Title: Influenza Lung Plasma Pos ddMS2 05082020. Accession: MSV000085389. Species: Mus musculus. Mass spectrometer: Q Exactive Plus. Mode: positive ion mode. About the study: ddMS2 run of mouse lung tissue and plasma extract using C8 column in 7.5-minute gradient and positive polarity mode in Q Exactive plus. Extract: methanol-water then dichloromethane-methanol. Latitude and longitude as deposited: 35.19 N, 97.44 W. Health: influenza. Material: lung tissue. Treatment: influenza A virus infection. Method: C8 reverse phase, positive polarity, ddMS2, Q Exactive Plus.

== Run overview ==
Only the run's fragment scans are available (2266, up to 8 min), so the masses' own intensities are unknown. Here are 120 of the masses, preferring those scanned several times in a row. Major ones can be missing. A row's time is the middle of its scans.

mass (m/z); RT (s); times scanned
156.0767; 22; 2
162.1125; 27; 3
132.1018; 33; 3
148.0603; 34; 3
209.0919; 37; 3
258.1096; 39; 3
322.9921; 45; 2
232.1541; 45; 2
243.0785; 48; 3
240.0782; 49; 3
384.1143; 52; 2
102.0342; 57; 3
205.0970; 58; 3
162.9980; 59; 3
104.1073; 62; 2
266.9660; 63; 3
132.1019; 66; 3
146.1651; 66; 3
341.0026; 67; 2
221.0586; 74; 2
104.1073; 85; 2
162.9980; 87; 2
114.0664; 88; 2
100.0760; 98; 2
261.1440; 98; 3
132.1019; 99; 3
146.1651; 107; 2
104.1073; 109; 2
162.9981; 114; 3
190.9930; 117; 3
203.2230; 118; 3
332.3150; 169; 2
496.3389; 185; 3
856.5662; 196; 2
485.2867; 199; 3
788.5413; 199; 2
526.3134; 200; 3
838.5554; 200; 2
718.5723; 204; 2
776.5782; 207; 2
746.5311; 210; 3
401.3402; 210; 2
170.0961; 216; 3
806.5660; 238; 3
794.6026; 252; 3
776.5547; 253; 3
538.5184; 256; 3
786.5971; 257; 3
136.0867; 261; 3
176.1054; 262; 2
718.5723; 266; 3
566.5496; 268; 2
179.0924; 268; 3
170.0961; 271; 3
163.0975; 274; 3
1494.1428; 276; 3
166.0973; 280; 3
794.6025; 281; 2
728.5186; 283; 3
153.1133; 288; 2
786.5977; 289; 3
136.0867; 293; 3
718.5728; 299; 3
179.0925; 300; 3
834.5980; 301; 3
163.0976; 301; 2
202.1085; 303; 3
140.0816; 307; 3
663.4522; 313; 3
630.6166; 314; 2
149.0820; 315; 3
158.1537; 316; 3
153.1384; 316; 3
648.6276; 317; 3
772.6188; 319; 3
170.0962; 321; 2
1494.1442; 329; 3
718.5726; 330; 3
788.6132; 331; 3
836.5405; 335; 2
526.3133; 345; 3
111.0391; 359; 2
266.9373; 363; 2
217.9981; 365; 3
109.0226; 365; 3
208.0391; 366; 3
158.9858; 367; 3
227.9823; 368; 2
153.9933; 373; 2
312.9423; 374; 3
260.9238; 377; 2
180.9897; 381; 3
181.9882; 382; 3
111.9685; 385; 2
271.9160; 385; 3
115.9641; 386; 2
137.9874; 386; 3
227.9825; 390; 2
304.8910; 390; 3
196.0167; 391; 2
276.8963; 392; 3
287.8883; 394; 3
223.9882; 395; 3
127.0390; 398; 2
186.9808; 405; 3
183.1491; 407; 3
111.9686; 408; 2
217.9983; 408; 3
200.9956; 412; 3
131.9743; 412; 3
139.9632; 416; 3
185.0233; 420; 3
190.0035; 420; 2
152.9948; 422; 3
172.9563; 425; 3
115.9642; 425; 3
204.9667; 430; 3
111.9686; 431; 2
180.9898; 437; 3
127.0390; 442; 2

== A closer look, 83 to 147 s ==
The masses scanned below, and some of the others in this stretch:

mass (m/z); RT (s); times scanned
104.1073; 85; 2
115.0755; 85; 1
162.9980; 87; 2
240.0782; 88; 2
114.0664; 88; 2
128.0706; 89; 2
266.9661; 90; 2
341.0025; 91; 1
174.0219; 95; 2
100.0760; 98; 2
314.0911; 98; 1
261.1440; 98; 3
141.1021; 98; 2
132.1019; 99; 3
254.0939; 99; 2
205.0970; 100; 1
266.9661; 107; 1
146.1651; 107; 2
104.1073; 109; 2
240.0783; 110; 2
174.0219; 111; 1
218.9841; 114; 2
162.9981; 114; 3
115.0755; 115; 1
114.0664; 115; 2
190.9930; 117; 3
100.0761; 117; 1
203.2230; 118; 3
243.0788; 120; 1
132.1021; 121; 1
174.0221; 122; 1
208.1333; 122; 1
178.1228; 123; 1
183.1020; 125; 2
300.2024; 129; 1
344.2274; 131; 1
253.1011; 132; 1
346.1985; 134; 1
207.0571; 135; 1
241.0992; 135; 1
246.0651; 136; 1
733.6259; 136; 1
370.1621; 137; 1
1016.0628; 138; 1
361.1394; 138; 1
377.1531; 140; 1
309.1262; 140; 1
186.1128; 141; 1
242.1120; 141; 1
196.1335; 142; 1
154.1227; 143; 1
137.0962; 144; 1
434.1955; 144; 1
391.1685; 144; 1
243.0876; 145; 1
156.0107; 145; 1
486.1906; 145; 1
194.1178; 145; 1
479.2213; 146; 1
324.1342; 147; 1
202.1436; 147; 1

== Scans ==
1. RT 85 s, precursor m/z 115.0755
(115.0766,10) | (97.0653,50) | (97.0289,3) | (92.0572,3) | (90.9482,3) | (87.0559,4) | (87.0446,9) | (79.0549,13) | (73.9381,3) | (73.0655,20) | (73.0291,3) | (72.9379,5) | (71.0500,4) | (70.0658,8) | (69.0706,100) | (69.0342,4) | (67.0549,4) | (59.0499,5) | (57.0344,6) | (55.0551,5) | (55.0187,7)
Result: Ion C6H11O2+, likely [M+H]+ of C6H10O2; structure open. Estimated probability 0.97.
Peaks: 55.0187 C3H3O+; 55.0551 C4H7+; 57.0344 C3H5O+; 59.0499 C3H7O+; 69.0342 C4H5O+; 69.0706 C5H9+; 71.0500 C4H7O+; 73.0655 C4H9O+; 79.0549 C6H7+; 87.0446 C4H7O2+; 97.0653 C6H9O+; 115.0766 C6H11O2+ precursor

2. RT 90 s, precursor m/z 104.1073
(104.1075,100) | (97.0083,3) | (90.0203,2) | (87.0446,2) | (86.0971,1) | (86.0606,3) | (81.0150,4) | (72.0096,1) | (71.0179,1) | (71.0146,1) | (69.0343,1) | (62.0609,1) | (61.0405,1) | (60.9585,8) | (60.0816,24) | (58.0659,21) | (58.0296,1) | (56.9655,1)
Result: Ion formula C5H14NO+; adduct and structure open. Estimated probability 0.98.
Peaks: 58.0659 C3H8N+; 60.0816 C3H10N+; 62.0609 C2H8NO+; 104.1075 C5H14NO+ precursor

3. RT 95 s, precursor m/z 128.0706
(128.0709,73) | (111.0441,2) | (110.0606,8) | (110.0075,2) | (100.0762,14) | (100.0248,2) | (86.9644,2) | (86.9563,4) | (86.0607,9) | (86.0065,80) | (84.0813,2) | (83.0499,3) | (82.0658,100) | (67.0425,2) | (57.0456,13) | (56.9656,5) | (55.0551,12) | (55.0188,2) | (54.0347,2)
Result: Ion formula C6H10NO2+; adduct and structure open. Estimated probability 1.00.
Peaks: 55.0551 C4H7+; 82.0658 C5H8N+; 86.0607 C4H8NO+; 100.0762 C5H10NO+; 110.0606 C6H8NO+; 128.0709 C6H10NO2+ precursor

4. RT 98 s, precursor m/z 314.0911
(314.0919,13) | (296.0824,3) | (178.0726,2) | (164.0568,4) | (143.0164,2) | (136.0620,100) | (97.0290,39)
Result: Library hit: 5'-Deoxy-5'-(methylsulfinyl)adenosine; C11H15N5O4S; [M+H]+; CS(=O)CC1OC(n2cnc3c(N)ncnc32)C(O)C1O. A positional isomer or stereoisomer could give the same spectrum.
Peaks: 97.0290 C5H5O2+; 143.0164 C6H7O2S+; 164.0568 C6H6N5O+; 178.0726 C7H8N5O+; 314.0919 C11H16N5O4S+ precursor

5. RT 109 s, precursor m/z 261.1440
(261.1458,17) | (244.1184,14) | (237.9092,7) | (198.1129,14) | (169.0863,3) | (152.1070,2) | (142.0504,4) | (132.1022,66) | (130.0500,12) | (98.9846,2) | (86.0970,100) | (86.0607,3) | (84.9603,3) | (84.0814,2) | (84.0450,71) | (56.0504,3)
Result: gamma-Glutamylleucine, C11H20N2O5, [M+H]+, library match (level 2). SMILES CC(C)CC(NC(=O)CCC(N)C(=O)O)C(=O)O Regioisomers cannot be ruled out by MS2.
Peaks: 56.0504 C3H6N+; 84.0450 C4H6NO+; 86.0607 C4H8NO+; 86.0970 C5H12N+; 130.0500 C5H8NO3+; 132.1022 C6H14NO2+; 142.0504 C6H8NO3+; 152.1070 C9H14NO+; 169.0863 C9H13O3+; 198.1129 C10H16NO3+; 244.1184 C11H18NO5+; 261.1458 C11H21N2O5+ precursor

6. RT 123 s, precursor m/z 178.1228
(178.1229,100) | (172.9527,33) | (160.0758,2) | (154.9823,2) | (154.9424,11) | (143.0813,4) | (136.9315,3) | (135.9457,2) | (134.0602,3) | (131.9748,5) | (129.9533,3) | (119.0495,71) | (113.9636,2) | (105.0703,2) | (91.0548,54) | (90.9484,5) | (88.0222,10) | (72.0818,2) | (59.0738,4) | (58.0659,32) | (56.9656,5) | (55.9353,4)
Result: Ion formula C11H16NO+; adduct and structure open. Estimated probability 0.99. Likely class: Benzene and substituted derivatives.
Candidates for C11H16NO [M]+, with the chance of each: (2-formylphenyl)methyl-trimethylazanium, C[N+](C)(C)Cc1ccccc1C=O (28%); (3-formylphenyl)methyl-trimethylazanium, C[N+](C)(C)Cc1cccc(C=O)c1 (22%); trimethyl(phenacyl)azanium, C[N+](C)(C)CC(=O)c1ccccc1 (10%); other (40%)
Peaks: 58.0659 C3H8N+; 91.0548 C7H7+; 119.0495 C8H7O+; 178.1229 C11H16NO+ precursor

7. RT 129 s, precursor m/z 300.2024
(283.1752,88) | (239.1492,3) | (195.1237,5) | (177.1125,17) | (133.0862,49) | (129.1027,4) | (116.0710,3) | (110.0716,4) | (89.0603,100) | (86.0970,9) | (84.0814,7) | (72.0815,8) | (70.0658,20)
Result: Ion formula C12H30NO7+; adduct and structure open. Estimated probability 1.00.
Peaks: 89.0603 C4H9O2+; 133.0862 C6H13O3+; 195.1237 C8H19O5+; 283.1752 C12H27O7+

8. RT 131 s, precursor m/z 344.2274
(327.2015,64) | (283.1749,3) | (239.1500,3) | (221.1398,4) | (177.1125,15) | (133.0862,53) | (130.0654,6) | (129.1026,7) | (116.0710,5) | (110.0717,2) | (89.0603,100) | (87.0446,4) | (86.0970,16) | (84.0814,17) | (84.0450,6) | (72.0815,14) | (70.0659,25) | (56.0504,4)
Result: Ion formula C14H34NO8+; adduct and structure open. Estimated probability 1.00.
Peaks: 89.0603 C4H9O2+; 133.0862 C6H13O3+; 177.1125 C8H17O4+; 327.2015 C14H31O8+

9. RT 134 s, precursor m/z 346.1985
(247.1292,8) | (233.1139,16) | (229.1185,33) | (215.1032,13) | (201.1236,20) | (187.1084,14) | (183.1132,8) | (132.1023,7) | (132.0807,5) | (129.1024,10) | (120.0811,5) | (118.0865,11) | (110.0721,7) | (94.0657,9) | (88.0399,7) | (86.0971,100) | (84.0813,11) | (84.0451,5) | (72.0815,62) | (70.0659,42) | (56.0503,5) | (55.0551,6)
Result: Ion C15H28N3O6+, likely [M+H]+ of C15H27N3O6; structure open. Estimated probability 0.96.
Candidates for C15H27N3O6 [M+H]+, with the chance of each: Ile-Asp-Val, CCC(C)C(N)C(=O)NC(CC(=O)O)C(=O)NC(C(=O)O)C(C)C (48%); Leu-Asp-Val, CC(C)CC(N)C(=O)NC(CC(=O)O)C(=O)NC(C(=O)O)C(C)C (17%); other (35%)
Peaks: 55.0551 C4H7+; 56.0503 C3H6N+; 70.0659 C4H8N+; 72.0815 C4H10N+; 84.0451 C4H6NO+; 84.0813 C5H10N+; 86.0971 C5H12N+; 88.0399 C3H6NO2+; 94.0657 C6H8N+; 110.0721 C5H8N3+; 118.0865 C5H12NO2+; 120.0811 C8H10N+; 129.1024 C6H13N2O+; 132.0807 C9H10N+; 132.1023 C6H14NO2+; 183.1132 C9H15N2O2+; 187.1084 C8H15N2O3+; 201.1236 C9H17N2O3+; 215.1032 C9H15N2O4+; 229.1185 C10H17N2O4+; 233.1139 C9H17N2O5+; 247.1292 C10H19N2O5+

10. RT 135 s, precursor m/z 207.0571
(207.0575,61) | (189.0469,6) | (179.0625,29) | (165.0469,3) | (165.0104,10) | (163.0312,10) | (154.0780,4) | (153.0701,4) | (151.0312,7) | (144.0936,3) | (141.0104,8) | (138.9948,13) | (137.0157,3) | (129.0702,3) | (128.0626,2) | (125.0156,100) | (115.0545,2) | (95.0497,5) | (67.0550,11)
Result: Ion formula C12H12ClO+; adduct and structure open. May be an in-source fragment. Estimated probability 0.99.
Peaks: 67.0550 C5H7+; 95.0497 C6H7O+; 125.0156 C7H6Cl+; 138.9948 C7H4ClO+; 141.0104 C7H6ClO+; 151.0312 C9H8Cl+; 163.0312 C10H8Cl+; 165.0104 C9H6ClO+; 179.0625 C11H12Cl+; 189.0469 C12H10Cl+; 207.0575 C12H12ClO+ precursor

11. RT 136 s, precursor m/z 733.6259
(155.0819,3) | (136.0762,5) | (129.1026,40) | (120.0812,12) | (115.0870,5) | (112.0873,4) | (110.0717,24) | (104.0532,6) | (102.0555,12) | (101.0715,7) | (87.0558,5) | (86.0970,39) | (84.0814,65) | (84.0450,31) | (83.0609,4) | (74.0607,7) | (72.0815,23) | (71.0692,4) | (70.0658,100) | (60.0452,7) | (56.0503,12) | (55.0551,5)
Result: Fragments with one fitting formula: 120.0812 C8H10N+, 115.0870 C5H11N2O+, 110.0717 C5H8N3+, 102.0555 C4H8NO2+, 101.0715 C4H9N2O+, 86.0970 C5H12N+, 84.0814 C5H10N+, 84.0450 C4H6NO+, 74.0607 C3H8NO+, 72.0815 C4H10N+, 70.0658 C4H8N+, 60.0452 C2H6NO+, 56.0503 C3H6N+. No formula scored well. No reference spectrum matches.

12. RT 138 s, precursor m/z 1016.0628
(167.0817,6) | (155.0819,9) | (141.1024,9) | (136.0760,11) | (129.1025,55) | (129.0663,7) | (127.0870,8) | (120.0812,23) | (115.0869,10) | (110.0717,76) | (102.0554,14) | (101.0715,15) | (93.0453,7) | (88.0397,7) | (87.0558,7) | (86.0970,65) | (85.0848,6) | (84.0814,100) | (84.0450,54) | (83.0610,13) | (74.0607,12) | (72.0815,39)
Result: Fragments with one fitting formula: 129.0663 C5H9N2O2+, 120.0812 C8H10N+, 115.0869 C5H11N2O+, 110.0717 C5H8N3+, 102.0554 C4H8NO2+, 101.0715 C4H9N2O+, 93.0453 C5H5N2+, 88.0397 C3H6NO2+, 87.0558 C3H7N2O+, 86.0970 C5H12N+, 84.0814 C5H10N+, 84.0450 C4H6NO+, 83.0610 C4H7N2+, 74.0607 C3H8NO+, 72.0815 C4H10N+. No formula scored well. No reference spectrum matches.

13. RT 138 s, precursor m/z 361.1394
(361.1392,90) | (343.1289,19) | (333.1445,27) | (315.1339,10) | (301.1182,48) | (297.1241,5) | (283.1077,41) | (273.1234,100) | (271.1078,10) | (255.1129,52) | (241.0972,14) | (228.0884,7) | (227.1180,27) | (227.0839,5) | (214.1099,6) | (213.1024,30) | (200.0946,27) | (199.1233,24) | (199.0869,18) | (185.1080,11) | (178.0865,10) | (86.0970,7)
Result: Ion C18H21N2O6+, likely [M+H]+ of C18H20N2O6; structure open. Estimated probability 0.94.
Candidates for C18H20N2O6 [M+H]+, with the chance of each: CC1=C(CCC(=O)O)C(=Cc2[nH]c(C=O)c(C)c2CCC(=O)O)NC1=O (in silico) (9%); Cc1c(-c2[nH]c(C=O)c(CCC(=O)O)c2C)[nH]c(C=O)c1CCC(=O)O (in silico) (3%); Cc1c(C=O)[nH]c(-c2[nH]c(C=O)c(C)c2CCC(=O)O)c1CCC(=O)O (in silico) (3%); other (85%)
Peaks: 86.0970 C5H12N+; 178.0865 C10H12NO2+; 185.1080 C12H13N2+; 199.0869 C12H11N2O+; 199.1233 C13H15N2+; 200.0946 C12H12N2O+•; 213.1024 C13H13N2O+; 227.1180 C14H15N2O+; 228.0884 C10H14NO5+; 241.0972 C14H13N2O2+; 255.1129 C15H15N2O2+; 271.1078 C15H15N2O3+; 273.1234 C15H17N2O3+; 283.1077 C16H15N2O3+; 297.1241 C17H17N2O3+; 301.1182 C16H17N2O4+; 315.1339 C17H19N2O4+; 333.1445 C17H21N2O5+; 343.1289 C18H19N2O5+; 361.1392 C18H21N2O6+ precursor

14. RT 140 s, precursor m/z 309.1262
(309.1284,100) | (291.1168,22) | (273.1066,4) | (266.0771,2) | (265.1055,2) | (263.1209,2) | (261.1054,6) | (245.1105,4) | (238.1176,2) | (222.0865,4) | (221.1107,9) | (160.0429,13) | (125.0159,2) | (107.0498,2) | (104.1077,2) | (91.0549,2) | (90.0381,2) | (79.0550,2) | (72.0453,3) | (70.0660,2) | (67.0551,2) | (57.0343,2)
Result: Ion formula C15H21N2O3S+; adduct and structure open. Estimated probability 0.90.
Peaks: 57.0343 C3H5O+; 67.0551 C5H7+; 70.0660 C4H8N+; 72.0453 C3H6NO+; 79.0550 C6H7+; 90.0381 C3H8NS+; 91.0549 C7H7+; 104.1077 C5H14NO+; 107.0498 C7H7O+; 160.0429 C6H10NO2S+; 221.1107 C12H17N2S+; 261.1054 C14H17N2OS+; 273.1066 C15H17N2OS+; 291.1168 C15H19N2O2S+; 309.1284 C15H21N2O3S+ precursor

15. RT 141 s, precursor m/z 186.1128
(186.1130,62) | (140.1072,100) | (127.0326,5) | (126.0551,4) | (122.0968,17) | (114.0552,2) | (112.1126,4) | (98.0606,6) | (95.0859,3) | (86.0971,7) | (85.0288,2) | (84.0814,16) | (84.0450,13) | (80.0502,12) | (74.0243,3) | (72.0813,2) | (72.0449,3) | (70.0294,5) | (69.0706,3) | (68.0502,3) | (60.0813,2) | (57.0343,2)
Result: Ion formula C9H16NO3+; adduct and structure open. Estimated probability 1.00. Likely class: Carboxylic acids and derivatives.
Peaks: 70.0294 C3H4NO+; 80.0502 C5H6N+; 84.0450 C4H6NO+; 84.0814 C5H10N+; 86.0971 C5H12N+; 98.0606 C5H8NO+; 122.0968 C8H12N+; 126.0551 C6H8NO2+; 140.1072 C8H14NO+; 186.1130 C9H16NO3+ precursor

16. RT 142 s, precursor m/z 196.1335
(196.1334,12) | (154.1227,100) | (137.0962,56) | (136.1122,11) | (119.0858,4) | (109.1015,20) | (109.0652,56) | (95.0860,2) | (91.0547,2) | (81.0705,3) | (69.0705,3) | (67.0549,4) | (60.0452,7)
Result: Ion formula C11H18NO2+; adduct and structure open. Estimated probability 1.00.
Peaks: 60.0452 C2H6NO+; 67.0549 C5H7+; 109.0652 C7H9O+; 109.1015 C8H13+; 136.1122 C9H14N+; 137.0962 C9H13O+; 154.1227 C9H16NO+; 196.1334 C11H18NO2+ precursor

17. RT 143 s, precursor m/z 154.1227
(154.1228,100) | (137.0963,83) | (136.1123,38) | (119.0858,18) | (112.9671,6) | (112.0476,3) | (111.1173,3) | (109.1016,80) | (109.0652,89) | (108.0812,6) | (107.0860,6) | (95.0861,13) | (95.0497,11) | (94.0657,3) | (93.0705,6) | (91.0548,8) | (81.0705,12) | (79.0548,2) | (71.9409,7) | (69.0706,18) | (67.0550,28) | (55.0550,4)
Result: Ion formula C9H16NO+; adduct and structure open. Estimated probability 0.99.
Peaks: 55.0550 C4H7+; 67.0550 C5H7+; 69.0706 C5H9+; 81.0705 C6H9+; 91.0548 C7H7+; 93.0705 C7H9+; 95.0497 C6H7O+; 95.0861 C7H11+; 107.0860 C8H11+; 108.0812 C7H10N+; 109.0652 C7H9O+; 109.1016 C8H13+; 119.0858 C9H11+; 136.1123 C9H14N+; 137.0963 C9H13O+; 154.1228 C9H16NO+ precursor

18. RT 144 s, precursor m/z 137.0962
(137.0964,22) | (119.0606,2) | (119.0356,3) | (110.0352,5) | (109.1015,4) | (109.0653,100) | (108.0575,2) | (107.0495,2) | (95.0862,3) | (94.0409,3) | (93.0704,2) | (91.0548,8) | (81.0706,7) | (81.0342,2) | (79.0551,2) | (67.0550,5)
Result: Ion formula C9H13O+; adduct and structure open. Estimated probability 1.00.
Peaks: 67.0550 C5H7+; 81.0706 C6H9+; 91.0548 C7H7+; 109.0653 C7H9O+; 137.0964 C9H13O+ precursor

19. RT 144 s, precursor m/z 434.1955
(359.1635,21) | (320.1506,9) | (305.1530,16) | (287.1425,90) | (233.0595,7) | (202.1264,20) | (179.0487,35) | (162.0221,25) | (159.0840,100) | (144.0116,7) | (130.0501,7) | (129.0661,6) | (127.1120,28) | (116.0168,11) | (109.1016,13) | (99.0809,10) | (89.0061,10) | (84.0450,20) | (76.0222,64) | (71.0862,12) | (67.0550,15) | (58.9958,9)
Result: Ion C18H32N3O7S+, likely [M+H]+ of C18H31N3O7S; structure open. Estimated probability 0.97.
Candidates for C18H31N3O7S [M+H]+, with the chance of each: CCCCCC(=O)CCSCC(NC(=O)CCC(N)C(=O)O)C(=O)NCC(=O)O (in silico) (21%); other (79%)
Peaks: 58.9958 C2H3S+; 67.0550 C5H7+; 71.0862 C5H11+; 76.0222 C2H6NS+; 84.0450 C4H6NO+; 89.0061 C3H5OS+; 99.0809 C6H11O+; 109.1016 C8H13+; 116.0168 C4H6NOS+; 127.1120 C8H15O+; 129.0661 C5H9N2O2+; 130.0501 C5H8NO3+; 144.0116 C5H6NO2S+; 159.0840 C8H15OS+; 162.0221 C5H8NO3S+; 179.0487 C5H11N2O3S+; 202.1264 C10H20NOS+; 233.0595 C8H13N2O4S+; 287.1425 C13H23N2O3S+; 305.1530 C13H25N2O4S+; 320.1506 C17H22NO5+; 359.1635 C16H27N2O5S+

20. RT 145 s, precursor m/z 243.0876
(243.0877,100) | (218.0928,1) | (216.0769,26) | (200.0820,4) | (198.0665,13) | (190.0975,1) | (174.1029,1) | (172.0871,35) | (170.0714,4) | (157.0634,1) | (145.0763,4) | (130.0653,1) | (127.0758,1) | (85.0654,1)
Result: [M+H]+ of lumichrome (C12H10N4O2); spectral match. n1c2cc(C)c(C)cc2nc2nc(O)nc(O)c12 No standard was run, so an isomer is possible.
Peaks: 130.0653 C9H8N+; 145.0763 C9H9N2+; 170.0714 C10H8N3+; 172.0871 C10H10N3+; 198.0665 C11H8N3O+; 200.0820 C11H10N3O+; 216.0769 C11H10N3O2+; 243.0877 C12H11N4O2+ precursor

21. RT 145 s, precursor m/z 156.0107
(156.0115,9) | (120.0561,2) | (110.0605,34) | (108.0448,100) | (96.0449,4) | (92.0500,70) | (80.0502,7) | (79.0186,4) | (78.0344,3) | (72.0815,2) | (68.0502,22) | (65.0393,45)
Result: Ion formula C6H6NO2S+; adduct and structure open. Estimated probability 1.00. Likely class: Benzene and substituted derivatives.
Peaks: 65.0393 C5H5+; 68.0502 C4H6N+; 80.0502 C5H6N+; 92.0500 C6H6N+; 96.0449 C5H6NO+; 108.0448 C6H6NO+; 156.0115 C6H6NO2S+ precursor

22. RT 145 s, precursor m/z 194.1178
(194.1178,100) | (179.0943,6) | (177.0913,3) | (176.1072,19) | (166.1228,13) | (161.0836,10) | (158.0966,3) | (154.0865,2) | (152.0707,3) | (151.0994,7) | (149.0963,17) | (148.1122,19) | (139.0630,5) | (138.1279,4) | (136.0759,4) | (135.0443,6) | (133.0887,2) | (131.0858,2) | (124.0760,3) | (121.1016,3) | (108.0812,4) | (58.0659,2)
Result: Ion C11H16NO2+, likely [M+H]+ of C11H15NO2; structure open. Estimated probability 0.82.
Candidates for C11H15NO2 [M+H]+, with the chance of each: CC1=CC(C)(C)C(=O)C(=C(C)N)C1=O (10%); other (90%)
Peaks: 58.0659 C3H8N+; 108.0812 C7H10N+; 121.1016 C9H13+; 124.0760 C7H10NO+; 131.0858 C10H11+; 135.0443 C8H7O2+; 136.0759 C8H10NO+; 138.1279 C9H16N+; 139.0630 C7H9NO2+•; 148.1122 C10H14N+; 149.0963 C10H13O+; 151.0994 C9H13NO+•; 152.0707 C8H10NO2+; 154.0865 C8H12NO2+; 158.0966 C11H12N+; 161.0836 C10H11NO+•; 166.1228 C10H16NO+; 176.1072 C11H14NO+; 177.0913 C11H13O2+; 179.0943 C10H13NO2+•; 194.1178 C11H16NO2+ precursor

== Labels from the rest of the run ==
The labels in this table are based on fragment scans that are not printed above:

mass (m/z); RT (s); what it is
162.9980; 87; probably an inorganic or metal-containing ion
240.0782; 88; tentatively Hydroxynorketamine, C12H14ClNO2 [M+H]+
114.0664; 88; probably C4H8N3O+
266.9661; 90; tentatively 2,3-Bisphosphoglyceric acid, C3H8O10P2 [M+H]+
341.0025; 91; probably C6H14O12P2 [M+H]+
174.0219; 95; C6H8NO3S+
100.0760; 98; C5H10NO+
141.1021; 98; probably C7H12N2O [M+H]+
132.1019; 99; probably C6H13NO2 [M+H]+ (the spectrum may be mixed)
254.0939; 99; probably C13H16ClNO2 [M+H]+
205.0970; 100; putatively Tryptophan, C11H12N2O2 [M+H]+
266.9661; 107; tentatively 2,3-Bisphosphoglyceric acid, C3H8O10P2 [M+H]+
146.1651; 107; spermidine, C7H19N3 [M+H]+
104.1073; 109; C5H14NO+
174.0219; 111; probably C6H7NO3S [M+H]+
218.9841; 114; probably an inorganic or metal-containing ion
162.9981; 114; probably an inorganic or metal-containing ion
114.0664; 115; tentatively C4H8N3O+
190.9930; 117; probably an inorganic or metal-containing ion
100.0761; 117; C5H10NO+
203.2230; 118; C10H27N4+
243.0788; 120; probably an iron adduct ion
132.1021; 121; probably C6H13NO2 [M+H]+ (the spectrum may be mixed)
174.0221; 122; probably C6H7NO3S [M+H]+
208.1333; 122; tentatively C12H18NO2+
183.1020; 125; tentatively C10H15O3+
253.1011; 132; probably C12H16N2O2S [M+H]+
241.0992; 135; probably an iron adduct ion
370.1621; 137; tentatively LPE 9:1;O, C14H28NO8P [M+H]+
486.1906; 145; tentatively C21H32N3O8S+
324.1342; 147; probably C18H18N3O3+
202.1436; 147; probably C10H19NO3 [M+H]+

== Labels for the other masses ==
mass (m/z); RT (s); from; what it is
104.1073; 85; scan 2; C5H14NO+
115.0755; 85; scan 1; probably C6H10O2 [M+H]+
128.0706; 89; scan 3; C6H10NO2+
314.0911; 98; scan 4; putatively 5'-Deoxy-5'-(methylsulfinyl)adenosine, C11H15N5O4S [M+H]+
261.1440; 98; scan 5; putatively gamma-Glutamylleucine or an isomer, C11H20N2O5 [M+H]+
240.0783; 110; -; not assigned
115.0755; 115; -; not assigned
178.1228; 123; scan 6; C11H16NO+
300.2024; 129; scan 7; C12H30NO7+
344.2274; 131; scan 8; C14H34NO8+
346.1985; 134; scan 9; probably C15H27N3O6 [M+H]+
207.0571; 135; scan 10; C12H12ClO+
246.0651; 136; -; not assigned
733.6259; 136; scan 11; not assigned
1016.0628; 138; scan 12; not assigned
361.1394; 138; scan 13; probably C18H20N2O6 [M+H]+
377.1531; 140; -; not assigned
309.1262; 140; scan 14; C15H21N2O3S+
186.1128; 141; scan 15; C9H16NO3+
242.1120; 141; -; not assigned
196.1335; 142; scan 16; C11H18NO2+
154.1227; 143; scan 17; C9H16NO+
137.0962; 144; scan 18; C9H13O+
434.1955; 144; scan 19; probably C18H31N3O7S [M+H]+
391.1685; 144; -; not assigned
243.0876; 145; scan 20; putatively lumichrome, C12H10N4O2 [M+H]+
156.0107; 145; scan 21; C6H6NO2S+
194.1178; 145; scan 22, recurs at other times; probably C11H15NO2 [M+H]+ (perhaps background, or a peak's tail)
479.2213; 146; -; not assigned